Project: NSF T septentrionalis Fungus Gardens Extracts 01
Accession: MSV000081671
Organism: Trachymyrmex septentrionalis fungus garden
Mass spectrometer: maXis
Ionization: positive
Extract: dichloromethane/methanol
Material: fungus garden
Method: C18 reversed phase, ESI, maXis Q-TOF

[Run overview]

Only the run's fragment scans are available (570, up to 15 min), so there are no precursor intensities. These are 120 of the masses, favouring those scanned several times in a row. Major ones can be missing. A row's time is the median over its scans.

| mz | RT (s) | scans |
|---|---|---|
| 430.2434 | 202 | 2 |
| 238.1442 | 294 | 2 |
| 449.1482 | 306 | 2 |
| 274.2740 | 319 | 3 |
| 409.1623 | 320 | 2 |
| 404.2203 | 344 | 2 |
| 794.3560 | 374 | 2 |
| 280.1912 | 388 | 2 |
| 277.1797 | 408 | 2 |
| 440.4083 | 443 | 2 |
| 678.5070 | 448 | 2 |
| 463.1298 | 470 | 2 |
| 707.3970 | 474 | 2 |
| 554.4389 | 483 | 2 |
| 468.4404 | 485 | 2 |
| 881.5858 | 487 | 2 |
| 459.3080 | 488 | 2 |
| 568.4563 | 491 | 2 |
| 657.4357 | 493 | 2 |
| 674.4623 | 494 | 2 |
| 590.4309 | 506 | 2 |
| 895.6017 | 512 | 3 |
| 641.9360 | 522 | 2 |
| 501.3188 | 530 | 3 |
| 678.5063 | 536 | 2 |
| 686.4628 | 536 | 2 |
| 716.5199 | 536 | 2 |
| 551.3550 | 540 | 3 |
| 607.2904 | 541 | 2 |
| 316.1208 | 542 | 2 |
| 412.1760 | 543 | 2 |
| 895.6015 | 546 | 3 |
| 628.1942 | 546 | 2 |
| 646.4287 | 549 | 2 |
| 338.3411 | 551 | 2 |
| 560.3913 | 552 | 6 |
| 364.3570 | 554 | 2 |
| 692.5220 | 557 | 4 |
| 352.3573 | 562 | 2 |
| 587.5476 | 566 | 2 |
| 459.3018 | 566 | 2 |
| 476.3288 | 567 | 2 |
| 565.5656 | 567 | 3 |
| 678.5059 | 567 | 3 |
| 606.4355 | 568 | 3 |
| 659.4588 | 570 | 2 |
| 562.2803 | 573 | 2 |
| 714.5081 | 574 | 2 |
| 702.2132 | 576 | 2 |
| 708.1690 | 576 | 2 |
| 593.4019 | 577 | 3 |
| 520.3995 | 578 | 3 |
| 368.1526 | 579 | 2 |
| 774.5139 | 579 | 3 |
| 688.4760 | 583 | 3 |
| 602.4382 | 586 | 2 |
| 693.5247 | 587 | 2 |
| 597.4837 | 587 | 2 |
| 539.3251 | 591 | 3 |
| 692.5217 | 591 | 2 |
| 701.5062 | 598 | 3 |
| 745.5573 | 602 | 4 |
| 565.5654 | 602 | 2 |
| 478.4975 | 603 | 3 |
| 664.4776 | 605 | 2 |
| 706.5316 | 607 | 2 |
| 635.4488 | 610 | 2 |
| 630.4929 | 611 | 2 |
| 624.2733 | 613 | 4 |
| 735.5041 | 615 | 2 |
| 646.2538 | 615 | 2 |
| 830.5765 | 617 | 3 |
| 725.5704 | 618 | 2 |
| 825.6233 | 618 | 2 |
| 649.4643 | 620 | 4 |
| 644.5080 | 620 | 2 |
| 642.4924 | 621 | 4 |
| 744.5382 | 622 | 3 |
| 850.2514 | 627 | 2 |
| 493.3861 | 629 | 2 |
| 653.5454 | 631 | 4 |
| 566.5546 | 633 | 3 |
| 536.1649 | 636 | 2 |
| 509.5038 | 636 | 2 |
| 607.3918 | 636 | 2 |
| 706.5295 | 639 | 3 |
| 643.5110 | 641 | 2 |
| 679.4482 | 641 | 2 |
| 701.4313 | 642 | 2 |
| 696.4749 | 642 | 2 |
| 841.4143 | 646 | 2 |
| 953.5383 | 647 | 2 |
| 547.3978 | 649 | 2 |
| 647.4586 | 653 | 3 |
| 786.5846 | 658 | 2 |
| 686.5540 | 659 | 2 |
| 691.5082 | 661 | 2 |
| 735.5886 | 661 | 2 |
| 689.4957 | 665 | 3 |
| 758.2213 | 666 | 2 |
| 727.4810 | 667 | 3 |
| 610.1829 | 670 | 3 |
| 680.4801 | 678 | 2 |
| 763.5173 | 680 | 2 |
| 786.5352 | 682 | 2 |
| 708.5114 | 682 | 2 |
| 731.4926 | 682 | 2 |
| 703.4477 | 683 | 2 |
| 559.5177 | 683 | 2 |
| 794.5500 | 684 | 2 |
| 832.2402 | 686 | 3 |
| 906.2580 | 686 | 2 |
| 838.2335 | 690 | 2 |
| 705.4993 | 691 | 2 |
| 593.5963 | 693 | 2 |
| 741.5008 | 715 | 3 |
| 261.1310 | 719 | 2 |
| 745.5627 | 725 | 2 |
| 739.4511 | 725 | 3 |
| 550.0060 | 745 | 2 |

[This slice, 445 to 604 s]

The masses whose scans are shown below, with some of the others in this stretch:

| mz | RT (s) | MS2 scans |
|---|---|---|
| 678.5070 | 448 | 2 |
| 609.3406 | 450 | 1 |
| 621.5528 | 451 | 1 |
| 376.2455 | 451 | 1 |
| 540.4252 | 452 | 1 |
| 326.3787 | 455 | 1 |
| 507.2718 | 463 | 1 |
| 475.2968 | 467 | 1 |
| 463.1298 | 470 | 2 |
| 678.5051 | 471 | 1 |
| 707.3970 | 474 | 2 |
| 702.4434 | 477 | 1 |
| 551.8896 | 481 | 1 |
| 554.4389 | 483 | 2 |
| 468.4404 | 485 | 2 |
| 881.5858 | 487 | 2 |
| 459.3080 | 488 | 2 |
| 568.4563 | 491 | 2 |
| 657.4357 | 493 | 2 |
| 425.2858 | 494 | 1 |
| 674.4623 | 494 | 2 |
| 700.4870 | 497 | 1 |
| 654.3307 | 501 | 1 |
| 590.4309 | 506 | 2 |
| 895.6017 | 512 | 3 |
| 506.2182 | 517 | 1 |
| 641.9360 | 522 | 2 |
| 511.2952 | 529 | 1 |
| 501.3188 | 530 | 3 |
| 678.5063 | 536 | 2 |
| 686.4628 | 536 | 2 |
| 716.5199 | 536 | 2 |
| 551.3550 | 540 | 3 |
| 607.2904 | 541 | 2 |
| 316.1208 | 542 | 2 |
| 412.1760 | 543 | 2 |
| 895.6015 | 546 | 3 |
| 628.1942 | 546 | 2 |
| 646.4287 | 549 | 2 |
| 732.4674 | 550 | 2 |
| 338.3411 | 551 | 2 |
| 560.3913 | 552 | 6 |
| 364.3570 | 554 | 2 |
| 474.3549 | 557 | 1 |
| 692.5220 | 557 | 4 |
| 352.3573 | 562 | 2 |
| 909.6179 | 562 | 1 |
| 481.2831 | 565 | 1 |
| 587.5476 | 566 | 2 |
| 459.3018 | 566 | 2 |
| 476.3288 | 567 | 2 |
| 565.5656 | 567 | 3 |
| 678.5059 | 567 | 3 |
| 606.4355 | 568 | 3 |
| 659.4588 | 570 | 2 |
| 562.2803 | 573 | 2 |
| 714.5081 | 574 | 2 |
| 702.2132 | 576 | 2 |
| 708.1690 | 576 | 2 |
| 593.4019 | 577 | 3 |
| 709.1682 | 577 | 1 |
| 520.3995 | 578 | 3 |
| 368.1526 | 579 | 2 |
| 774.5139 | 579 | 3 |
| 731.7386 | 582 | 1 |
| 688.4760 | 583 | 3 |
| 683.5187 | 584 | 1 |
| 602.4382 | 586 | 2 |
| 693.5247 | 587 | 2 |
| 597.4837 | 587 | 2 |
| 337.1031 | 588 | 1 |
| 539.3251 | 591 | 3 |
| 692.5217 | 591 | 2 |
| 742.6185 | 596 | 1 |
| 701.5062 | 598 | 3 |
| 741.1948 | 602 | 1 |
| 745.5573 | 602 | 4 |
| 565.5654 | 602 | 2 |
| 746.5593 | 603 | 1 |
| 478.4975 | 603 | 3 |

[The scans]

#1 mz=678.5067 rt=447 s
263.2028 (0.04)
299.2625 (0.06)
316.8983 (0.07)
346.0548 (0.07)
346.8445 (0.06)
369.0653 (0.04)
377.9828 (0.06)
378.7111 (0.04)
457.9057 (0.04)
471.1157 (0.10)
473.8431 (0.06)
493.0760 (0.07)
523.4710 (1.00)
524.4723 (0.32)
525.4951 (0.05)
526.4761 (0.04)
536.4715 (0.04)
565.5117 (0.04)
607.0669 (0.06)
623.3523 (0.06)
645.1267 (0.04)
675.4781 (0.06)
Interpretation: The ion is C36H73NO8P+. Estimated probability 0.96.
Peak assignments: 523.4710: C33H63O4+ loss of C3H10NO4P

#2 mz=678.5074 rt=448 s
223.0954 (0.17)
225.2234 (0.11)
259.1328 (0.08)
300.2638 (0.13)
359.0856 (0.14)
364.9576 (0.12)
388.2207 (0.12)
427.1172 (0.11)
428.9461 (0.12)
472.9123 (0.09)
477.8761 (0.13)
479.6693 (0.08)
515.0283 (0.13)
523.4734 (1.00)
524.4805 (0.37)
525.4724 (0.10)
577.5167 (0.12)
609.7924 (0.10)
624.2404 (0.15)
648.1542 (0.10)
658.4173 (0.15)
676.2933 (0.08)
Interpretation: A weak lead: PE 31:0, C36H72NO8P, [M+H]+. Estimated probability 0.60.
Peak assignments: 223.0954: C12H15O4+ | 259.1328: C16H19O3+ | 523.4734: C33H63O4+ loss of C3H10NO4P

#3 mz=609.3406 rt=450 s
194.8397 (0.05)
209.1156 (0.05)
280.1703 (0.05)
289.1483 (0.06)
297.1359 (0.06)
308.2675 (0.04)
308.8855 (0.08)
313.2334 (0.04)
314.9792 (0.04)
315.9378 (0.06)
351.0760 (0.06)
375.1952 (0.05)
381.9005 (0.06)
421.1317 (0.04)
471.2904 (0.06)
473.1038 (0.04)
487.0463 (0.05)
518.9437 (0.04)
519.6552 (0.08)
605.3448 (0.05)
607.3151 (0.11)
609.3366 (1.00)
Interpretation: Tentative composition C34H50NaO8+. This ion alone may not settle the call.

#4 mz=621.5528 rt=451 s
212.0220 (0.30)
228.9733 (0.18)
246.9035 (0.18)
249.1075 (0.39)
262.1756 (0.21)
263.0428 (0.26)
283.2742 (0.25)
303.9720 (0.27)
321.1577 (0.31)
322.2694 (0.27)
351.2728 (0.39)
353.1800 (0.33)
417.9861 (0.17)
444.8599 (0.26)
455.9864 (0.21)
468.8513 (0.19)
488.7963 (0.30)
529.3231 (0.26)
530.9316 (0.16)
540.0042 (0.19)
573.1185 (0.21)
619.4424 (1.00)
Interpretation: Tentative composition C36H74N2NaO4+. This ion alone may not settle the call.

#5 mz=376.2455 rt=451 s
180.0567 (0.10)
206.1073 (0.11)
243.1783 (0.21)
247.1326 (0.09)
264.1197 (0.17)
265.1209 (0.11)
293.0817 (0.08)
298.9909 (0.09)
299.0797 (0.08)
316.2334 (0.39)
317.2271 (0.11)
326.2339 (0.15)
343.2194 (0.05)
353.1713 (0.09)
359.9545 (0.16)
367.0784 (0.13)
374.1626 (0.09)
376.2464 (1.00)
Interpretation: Tentative composition C20H35NNaO4+. This scan alone may not settle the call.

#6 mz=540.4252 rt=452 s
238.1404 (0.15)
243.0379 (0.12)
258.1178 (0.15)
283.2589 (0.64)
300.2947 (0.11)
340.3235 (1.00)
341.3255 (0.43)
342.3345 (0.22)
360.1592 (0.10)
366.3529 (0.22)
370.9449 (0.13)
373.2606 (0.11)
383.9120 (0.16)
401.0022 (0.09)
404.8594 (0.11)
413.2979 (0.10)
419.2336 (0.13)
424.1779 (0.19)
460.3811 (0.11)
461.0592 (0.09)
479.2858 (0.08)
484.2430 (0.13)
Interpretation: Tentative composition C31H58NO6+. Some main peaks are unassigned, so the spectrum may be mixed.

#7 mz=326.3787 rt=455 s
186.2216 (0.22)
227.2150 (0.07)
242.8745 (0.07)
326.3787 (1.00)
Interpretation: [M]+ of C22H48N; a weak lead is Didecyl-dimethylammonium, CCCCCCCCCC[N+](C)(C)CCCCCCCCCC or something close to it. Estimated probability 0.64.
Peak assignments: 186.2216: C12H28N+ loss of C10H20 | 326.3787: C22H48N+ (precursor)
Chance of each structure for C22H48N [M]+: Didecyl-dimethylammonium, CCCCCCCCCC[N+](C)(C)CCCCCCCCCC 49% | other 51%

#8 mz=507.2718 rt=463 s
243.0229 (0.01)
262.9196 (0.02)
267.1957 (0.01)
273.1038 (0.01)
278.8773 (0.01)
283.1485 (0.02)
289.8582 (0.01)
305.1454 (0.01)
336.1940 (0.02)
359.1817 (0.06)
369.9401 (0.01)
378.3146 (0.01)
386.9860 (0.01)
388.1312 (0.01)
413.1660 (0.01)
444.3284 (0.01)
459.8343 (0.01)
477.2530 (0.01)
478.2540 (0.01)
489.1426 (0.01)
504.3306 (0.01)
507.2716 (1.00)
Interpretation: Tentative composition C29H40NaO6+.

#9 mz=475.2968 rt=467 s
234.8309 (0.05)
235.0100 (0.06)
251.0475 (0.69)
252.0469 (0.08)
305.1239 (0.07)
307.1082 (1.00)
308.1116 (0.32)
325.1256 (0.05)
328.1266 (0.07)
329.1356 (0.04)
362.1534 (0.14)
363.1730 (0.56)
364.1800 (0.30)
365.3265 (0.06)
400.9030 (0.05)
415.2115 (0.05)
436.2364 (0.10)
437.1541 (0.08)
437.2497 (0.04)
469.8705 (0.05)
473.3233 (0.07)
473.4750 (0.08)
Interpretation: Likely formula C28H43O4P ([M+H]+, ion C28H44O4P+). This scan alone may not settle the call. Estimated probability 0.72.
Peak assignments: 251.0475: C12H12O4P+ | 307.1082: C16H20O4P+ loss of C12H24 | 363.1730: C20H28O4P+ loss of C8H16 | 364.1800: C20H29O4P+•
Chance of each structure for C28H43O4P [M+H]+: CC(C)(C)CC(C)(C)c1ccc(OP(=O)(O)Oc2ccc(C(C)(C)CC(C)(C)C)cc2)cc1 26% | bis(2,4-ditert-butylphenyl) hydrogen phosphate, CC(C)(C)c1ccc(OP(=O)(O)Oc2ccc(C(C)(C)C)cc2C(C)(C)C)c(C(C)(C)C)c1 8% | bis(4-octylphenyl) hydrogen phosphate, CCCCCCCCc1ccc(OP(=O)(O)Oc2ccc(CCCCCCCC)cc2)cc1 6% | CC(C)C(c1ccc(OP(=O)(O)Oc2ccc(C(C(C)C)C(C)(C)C)cc2)cc1)C(C)(C)C 3% | other 57%

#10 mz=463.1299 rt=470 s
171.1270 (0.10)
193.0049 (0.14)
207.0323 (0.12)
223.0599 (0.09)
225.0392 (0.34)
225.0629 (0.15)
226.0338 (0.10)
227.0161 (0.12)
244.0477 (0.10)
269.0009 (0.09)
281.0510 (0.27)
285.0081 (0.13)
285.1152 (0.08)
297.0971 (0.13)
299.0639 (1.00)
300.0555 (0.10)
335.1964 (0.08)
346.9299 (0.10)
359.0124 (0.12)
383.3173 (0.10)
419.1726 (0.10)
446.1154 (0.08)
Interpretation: No formula scored well. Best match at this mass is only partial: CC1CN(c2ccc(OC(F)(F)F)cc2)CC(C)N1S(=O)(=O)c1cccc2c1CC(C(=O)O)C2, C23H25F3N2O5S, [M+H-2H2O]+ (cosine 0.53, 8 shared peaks).

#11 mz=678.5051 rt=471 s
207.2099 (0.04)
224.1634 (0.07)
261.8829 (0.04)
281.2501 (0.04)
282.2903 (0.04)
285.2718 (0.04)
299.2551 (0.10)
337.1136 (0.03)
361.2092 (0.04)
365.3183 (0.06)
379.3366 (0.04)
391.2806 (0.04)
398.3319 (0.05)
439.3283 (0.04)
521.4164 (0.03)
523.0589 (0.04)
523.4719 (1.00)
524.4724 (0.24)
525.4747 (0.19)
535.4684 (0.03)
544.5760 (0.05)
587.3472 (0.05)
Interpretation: The ion is C36H73NO8P+. Estimated probability 0.90. Class: Glycerophospholipids.
Peak assignments: 224.1634: C13H22NO2+ | 523.4719: C33H63O4+ loss of C3H10NO4P

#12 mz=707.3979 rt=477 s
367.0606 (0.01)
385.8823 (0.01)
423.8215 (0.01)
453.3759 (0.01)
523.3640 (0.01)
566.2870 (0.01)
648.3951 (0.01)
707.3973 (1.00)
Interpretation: Tentative composition C36H60NaO12+. This scan alone may not settle the call.

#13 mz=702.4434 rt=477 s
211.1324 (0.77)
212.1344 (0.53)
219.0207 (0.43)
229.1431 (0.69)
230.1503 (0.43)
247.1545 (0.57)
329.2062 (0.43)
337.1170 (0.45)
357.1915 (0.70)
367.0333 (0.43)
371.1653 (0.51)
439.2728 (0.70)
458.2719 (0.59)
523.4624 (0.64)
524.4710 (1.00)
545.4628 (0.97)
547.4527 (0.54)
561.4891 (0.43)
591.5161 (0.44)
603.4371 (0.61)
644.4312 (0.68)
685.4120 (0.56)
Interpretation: Tentative composition C36H64NO12+. This scan alone may not settle the call.

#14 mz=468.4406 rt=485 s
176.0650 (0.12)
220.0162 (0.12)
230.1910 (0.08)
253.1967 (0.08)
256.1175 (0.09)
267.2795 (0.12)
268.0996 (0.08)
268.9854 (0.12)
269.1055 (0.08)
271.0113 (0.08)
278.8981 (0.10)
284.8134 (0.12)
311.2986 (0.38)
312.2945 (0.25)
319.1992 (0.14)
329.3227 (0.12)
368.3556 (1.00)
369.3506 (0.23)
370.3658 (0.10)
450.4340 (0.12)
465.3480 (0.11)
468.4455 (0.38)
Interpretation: Tentative composition C29H58NO3+.

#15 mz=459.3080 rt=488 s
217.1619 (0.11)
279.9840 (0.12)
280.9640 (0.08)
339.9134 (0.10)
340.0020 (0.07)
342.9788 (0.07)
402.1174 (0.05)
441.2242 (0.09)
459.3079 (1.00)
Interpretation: Tentative composition C28H43O5+. This scan alone may not settle the call.

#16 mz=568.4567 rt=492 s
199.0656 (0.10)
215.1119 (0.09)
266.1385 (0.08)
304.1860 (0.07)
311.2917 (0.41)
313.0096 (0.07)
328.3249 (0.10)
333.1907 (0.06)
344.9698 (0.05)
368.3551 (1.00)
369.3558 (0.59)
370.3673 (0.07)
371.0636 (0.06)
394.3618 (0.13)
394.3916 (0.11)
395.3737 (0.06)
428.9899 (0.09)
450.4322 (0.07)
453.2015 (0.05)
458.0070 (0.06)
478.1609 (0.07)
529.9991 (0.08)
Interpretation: Tentative composition C33H62NO6+. This scan alone may not settle the call.

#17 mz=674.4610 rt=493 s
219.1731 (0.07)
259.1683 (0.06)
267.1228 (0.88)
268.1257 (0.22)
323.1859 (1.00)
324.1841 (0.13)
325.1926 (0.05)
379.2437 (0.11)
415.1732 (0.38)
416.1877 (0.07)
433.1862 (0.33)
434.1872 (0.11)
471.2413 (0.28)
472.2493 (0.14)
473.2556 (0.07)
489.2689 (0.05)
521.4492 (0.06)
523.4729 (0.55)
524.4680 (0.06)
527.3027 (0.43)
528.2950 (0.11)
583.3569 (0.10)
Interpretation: Tentative composition C39H64NO8+. This scan alone may not settle the call.

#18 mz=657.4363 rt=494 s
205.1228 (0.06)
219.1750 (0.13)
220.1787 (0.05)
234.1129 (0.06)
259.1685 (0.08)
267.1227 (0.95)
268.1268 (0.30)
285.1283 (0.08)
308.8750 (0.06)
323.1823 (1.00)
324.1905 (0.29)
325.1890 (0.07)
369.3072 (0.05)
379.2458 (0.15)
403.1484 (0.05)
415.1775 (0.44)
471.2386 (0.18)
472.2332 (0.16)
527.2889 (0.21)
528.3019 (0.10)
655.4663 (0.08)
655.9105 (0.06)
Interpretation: Tentative composition C39H61O8+. This scan alone may not settle the call.

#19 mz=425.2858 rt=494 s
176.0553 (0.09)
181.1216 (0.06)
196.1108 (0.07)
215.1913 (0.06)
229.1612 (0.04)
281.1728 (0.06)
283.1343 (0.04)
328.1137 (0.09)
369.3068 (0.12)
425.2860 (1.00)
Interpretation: Tentative composition C22H42NaO6+. This ion alone may not settle the call.

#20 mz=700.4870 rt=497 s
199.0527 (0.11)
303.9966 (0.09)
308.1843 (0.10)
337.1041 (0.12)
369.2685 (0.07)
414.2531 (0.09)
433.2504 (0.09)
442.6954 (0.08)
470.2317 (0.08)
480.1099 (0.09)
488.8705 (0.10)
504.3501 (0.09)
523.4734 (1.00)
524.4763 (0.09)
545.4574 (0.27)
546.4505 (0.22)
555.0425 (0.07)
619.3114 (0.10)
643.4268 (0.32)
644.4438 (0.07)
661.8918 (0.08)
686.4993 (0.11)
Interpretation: Tentative composition C36H72NNaO8P+. Estimated probability 0.81. Class: Glycerophospholipids.
Peak assignments: 523.4734: C33H63O4+ loss of C3H9NNaO4P | 545.4574: C35H61O4+

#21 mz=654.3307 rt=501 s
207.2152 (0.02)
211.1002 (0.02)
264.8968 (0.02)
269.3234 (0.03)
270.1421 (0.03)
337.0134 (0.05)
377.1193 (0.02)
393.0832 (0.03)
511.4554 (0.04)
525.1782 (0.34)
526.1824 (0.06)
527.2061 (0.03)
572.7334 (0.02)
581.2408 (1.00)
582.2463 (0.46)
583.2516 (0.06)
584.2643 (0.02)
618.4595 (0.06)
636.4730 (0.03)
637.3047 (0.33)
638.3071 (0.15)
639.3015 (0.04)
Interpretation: Tentative composition C33H54NO8P2+. The call may need more than this one scan. Estimated probability 0.68.
Peak assignments: 525.1782: C25H35O8P2+ loss of C8H19N | 581.2408: C29H43O8P2+ loss of C4H11N | 637.3047: C33H51O8P2+ loss of NH3
Chance of each structure for C33H50O8P2 [M+NH4]+: CC(C)(C)c1ccc(OP2(=O)OCC3(CO2)COP(=O)(Oc2ccc(C(C)(C)C)cc2C(C)(C)C)OC3)c(C(C)(C)C)c1 34% | other 66%

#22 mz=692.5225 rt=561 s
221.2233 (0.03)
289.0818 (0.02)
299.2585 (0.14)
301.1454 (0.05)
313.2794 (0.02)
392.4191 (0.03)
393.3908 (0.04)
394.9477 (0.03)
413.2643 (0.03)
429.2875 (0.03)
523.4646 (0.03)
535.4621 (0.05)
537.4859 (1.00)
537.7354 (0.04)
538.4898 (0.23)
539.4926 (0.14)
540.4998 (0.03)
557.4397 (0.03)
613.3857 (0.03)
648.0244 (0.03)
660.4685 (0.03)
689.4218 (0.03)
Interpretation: The ion is C37H75NO8P+. Estimated probability 0.98. Class: Glycerophospholipids.
Peak assignments: 299.2585: C18H35O3+ | 537.4859: C34H65O4+ loss of C3H10NO4P

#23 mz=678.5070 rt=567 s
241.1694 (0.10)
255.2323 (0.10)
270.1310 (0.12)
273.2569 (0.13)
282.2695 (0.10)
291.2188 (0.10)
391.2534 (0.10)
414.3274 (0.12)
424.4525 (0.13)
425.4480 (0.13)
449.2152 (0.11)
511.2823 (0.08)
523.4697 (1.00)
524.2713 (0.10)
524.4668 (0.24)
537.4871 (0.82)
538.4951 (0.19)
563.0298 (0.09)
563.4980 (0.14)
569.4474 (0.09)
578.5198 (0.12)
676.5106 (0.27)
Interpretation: phosphatidylethanolamine; PE 31:0; C36H72NO8P; [M+H]+. Only the total of carbons and double bonds is known.
Peak assignments: 255.2323: C16H31O2+ | 273.2569: C20H33+ | 291.2188: C18H29NO2+• | 424.4525: C28H58NO+ | 523.4697: C33H63O4+ loss of C3H10NO4P | 524.4668: C32H62NO4+ loss of C4H11O4P | 537.4871: C34H65O4+ loss of C2H8NO4P

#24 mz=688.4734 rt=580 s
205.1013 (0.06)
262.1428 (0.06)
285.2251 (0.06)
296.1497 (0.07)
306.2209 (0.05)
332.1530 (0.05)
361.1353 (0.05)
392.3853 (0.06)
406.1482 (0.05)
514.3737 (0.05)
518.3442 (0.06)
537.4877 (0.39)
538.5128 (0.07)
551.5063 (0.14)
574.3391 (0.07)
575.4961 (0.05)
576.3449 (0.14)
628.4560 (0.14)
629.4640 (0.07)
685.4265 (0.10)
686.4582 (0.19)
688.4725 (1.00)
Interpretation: Tentative composition C38H67NNaO8+. This scan alone may not settle the call.

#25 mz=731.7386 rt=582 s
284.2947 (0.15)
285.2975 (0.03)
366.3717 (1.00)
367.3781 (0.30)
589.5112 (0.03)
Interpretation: Tentative composition C48H95N2O2+. Estimated probability 0.78.
Peak assignments: 284.2947: C18H38NO+ | 366.3717: C24H48NO+

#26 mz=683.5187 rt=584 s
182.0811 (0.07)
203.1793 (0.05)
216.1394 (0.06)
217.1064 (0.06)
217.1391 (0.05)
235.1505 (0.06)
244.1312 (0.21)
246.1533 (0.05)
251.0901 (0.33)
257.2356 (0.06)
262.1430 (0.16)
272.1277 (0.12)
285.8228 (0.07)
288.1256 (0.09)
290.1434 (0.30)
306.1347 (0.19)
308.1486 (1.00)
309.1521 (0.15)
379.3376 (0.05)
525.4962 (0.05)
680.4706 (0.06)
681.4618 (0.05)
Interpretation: Tentative composition C38H71N2O8+. This ion alone may not settle the call. Estimated probability 0.70.
Peak assignments: 182.0811: C9H12NO3+ | 203.1793: C15H23+ | 217.1064: C10H17O5+ | 251.0901: C13H15O5+ | 262.1430: C15H20NO3+ | 272.1277: C16H18NO3+ | 306.1347: C16H20NO5+ | 308.1486: C16H22NO5+ | 525.4962: C32H65N2O3+ loss of C6H6O5

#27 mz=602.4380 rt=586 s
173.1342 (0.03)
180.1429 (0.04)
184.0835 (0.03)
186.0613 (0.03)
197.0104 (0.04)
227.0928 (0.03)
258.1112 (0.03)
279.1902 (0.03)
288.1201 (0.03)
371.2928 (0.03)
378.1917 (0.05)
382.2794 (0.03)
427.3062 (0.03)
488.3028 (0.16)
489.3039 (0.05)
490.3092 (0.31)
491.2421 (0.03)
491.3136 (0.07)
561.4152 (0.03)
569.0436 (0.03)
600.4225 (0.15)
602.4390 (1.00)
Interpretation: Tentative composition C34H61NNaO6+.

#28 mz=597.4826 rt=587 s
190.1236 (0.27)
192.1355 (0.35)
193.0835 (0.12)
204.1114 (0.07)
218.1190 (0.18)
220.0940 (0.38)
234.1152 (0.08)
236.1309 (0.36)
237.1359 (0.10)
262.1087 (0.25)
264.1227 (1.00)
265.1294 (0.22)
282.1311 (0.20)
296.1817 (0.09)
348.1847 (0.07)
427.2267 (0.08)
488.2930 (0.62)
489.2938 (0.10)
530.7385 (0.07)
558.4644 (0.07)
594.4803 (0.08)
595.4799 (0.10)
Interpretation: Tentative composition C34H65N2O6+. This ion alone may not settle the call. Estimated probability 0.75.
Peak assignments: 236.1309: C16H16N2+• | 264.1227: C14H18NO4+ | 265.1294: C14H19NO4+•

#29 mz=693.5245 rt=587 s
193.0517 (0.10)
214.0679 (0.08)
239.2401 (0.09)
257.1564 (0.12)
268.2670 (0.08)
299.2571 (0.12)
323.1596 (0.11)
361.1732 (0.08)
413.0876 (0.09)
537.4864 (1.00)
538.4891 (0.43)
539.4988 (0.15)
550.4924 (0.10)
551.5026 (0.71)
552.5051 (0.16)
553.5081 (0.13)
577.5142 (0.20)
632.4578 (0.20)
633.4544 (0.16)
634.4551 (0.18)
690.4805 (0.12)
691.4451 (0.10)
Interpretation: Tentative composition C37H75NO8P+. What was isolated is the M+1 isotope of that ion. Estimated probability 0.89.

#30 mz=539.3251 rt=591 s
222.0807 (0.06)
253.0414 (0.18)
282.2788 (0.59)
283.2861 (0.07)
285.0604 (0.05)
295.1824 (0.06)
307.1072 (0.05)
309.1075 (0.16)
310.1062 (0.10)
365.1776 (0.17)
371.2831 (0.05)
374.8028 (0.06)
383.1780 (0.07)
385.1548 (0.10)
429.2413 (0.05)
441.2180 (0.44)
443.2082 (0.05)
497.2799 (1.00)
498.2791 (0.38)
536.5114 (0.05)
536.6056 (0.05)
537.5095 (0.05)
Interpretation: Likely formula C31H49O4P ([M+Na]+, ion C31H49NaO4P+). This ion alone may not settle the call. Estimated probability 0.88.
Peak assignments: 307.1072: C14H21NaO4P+ | 385.1548: C20H27NaO4P+ loss of C11H22 | 441.2180: C24H35NaO4P+ loss of C7H14 | 497.2799: C28H43NaO4P+ loss of C3H6

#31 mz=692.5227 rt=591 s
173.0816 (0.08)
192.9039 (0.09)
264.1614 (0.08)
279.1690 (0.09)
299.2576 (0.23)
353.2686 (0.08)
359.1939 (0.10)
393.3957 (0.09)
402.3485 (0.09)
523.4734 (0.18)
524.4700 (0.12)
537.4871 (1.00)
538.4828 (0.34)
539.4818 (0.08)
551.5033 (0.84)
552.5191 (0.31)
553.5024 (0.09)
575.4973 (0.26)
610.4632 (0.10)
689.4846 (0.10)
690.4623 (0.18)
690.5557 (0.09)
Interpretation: phosphatidylethanolamine; PE 32:0; C37H74NO8P; [M+H]+. Only the total of carbons and double bonds is known.
Peak assignments: 173.0816: C8H13O4+ | 299.2576: C18H35O3+ | 353.2686: C21H37O4+ | 523.4734: C33H63O4+ loss of C4H12NO4P | 537.4871: C34H65O4+ loss of C3H10NO4P | 538.4828: C33H64NO4+ loss of C4H11O4P | 551.5033: C35H67O4+ loss of C2H8NO4P

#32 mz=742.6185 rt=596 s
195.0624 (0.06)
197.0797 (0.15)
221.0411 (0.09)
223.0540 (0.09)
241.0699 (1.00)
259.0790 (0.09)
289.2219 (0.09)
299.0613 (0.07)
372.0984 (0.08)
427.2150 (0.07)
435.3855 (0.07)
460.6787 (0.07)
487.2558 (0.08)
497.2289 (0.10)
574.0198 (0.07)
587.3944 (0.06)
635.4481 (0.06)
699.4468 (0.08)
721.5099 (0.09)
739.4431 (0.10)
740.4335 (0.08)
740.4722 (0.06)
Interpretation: The ion is C43H84NO8+. Estimated probability 0.91.
Peak assignments: 197.0797: C10H13O4+ | 241.0699: C11H13O6+

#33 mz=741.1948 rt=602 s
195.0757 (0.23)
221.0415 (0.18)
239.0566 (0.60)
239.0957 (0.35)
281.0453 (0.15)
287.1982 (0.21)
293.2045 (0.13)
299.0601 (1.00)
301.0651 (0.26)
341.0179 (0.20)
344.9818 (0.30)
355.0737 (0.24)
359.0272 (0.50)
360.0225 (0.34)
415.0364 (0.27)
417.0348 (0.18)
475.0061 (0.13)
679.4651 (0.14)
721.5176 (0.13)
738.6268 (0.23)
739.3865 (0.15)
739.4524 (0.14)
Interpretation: Likely siloxane background ion. This scan alone may not settle the call. Estimated probability 0.93.

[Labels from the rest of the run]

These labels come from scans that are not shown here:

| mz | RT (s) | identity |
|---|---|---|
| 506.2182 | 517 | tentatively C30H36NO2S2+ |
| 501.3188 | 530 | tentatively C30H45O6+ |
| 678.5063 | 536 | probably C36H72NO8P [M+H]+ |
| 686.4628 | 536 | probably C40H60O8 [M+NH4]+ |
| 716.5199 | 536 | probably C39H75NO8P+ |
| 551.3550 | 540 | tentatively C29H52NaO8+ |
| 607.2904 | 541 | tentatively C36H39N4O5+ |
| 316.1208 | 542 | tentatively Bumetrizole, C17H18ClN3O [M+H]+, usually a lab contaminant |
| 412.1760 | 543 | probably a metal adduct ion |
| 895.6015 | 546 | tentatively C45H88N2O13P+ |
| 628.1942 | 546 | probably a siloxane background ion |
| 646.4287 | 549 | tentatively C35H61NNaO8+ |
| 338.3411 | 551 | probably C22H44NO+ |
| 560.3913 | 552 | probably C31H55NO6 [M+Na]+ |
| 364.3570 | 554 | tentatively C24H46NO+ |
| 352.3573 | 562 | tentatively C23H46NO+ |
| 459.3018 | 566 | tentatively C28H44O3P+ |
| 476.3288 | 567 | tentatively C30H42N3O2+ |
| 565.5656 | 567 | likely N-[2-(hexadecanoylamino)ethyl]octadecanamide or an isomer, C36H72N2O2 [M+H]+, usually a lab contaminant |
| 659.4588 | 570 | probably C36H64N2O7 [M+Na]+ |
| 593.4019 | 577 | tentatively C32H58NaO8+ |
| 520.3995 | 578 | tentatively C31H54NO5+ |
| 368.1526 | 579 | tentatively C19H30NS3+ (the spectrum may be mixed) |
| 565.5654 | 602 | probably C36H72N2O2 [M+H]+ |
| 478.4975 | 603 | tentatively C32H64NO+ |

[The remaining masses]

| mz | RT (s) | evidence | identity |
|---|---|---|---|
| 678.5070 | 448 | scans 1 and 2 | tentatively PE 31:0, C36H72NO8P [M+H]+ |
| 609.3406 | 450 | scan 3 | tentatively C34H50NaO8+ |
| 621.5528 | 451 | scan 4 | tentatively C36H74N2NaO4+ |
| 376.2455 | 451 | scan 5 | tentatively C20H35NNaO4+ |
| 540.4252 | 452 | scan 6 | tentatively C31H58NO6+ (the spectrum may be mixed) |
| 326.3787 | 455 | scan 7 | tentatively Didecyl-dimethylammonium or an isomer, C22H48N [M]+, usually a lab contaminant |
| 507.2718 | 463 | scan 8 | tentatively C29H40NaO6+ |
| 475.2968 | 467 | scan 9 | probably C28H43O4P [M+H]+ |
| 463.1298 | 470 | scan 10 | not assigned |
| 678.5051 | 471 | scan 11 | C36H73NO8P+ |
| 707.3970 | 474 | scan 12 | tentatively C36H60NaO12+ |
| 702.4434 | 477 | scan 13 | tentatively C36H64NO12+ |
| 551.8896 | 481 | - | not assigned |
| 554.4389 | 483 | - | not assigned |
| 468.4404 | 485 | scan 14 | tentatively C29H58NO3+ |
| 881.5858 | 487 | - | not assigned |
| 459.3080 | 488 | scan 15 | tentatively C28H43O5+ |
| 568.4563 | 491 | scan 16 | tentatively C33H62NO6+ |
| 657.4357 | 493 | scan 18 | tentatively C39H61O8+ |
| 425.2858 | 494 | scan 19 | tentatively C22H42NaO6+ |
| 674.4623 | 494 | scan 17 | tentatively C39H64NO8+ |
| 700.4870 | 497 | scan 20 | tentatively C36H72NNaO8P+ |
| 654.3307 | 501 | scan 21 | tentatively C33H54NO8P2+ |
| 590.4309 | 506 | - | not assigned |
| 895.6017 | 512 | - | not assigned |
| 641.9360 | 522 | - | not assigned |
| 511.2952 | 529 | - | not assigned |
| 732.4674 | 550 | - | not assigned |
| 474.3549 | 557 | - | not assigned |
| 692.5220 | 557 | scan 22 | C37H75NO8P+ |
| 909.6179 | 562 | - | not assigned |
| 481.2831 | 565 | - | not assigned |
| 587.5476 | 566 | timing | probably [M+Na]+ of the molecule that gives 565.5656 (likely N-[2-(hexadecanoylamino)ethyl]octadecanamide or an isomer), usually a lab contaminant |
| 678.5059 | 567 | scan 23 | PE 31:0, C36H72NO8P [M+H]+ |
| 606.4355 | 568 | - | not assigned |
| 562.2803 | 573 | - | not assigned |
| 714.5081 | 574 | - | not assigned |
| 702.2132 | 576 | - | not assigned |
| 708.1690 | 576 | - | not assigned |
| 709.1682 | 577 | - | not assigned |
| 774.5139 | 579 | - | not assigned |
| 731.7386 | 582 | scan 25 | tentatively C48H95N2O2+ |
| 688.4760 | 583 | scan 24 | tentatively C38H67NNaO8+ |
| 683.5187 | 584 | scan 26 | tentatively C38H71N2O8+ |
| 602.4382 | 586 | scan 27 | tentatively C34H61NNaO6+ |
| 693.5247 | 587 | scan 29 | perhaps an isotope peak of C37H75NO8P+ |
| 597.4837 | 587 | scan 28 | tentatively C34H65N2O6+ |
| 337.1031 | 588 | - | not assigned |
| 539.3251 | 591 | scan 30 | probably C31H49O4P [M+Na]+ |
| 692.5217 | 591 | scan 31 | PE 32:0, C37H74NO8P [M+H]+ |
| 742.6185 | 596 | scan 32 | C43H84NO8+ |
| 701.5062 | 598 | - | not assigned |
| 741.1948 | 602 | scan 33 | probably a siloxane background ion |
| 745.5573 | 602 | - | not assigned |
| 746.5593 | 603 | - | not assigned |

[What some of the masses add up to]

- At 567 s, 2 masses probably come from one molecule, likely N-[2-(hexadecanoylamino)ethyl]octadecanamide or an isomer (C36H72N2O2), usually a lab contaminant: 565.5656 [M+H]+ and 587.5476 [M+Na]+.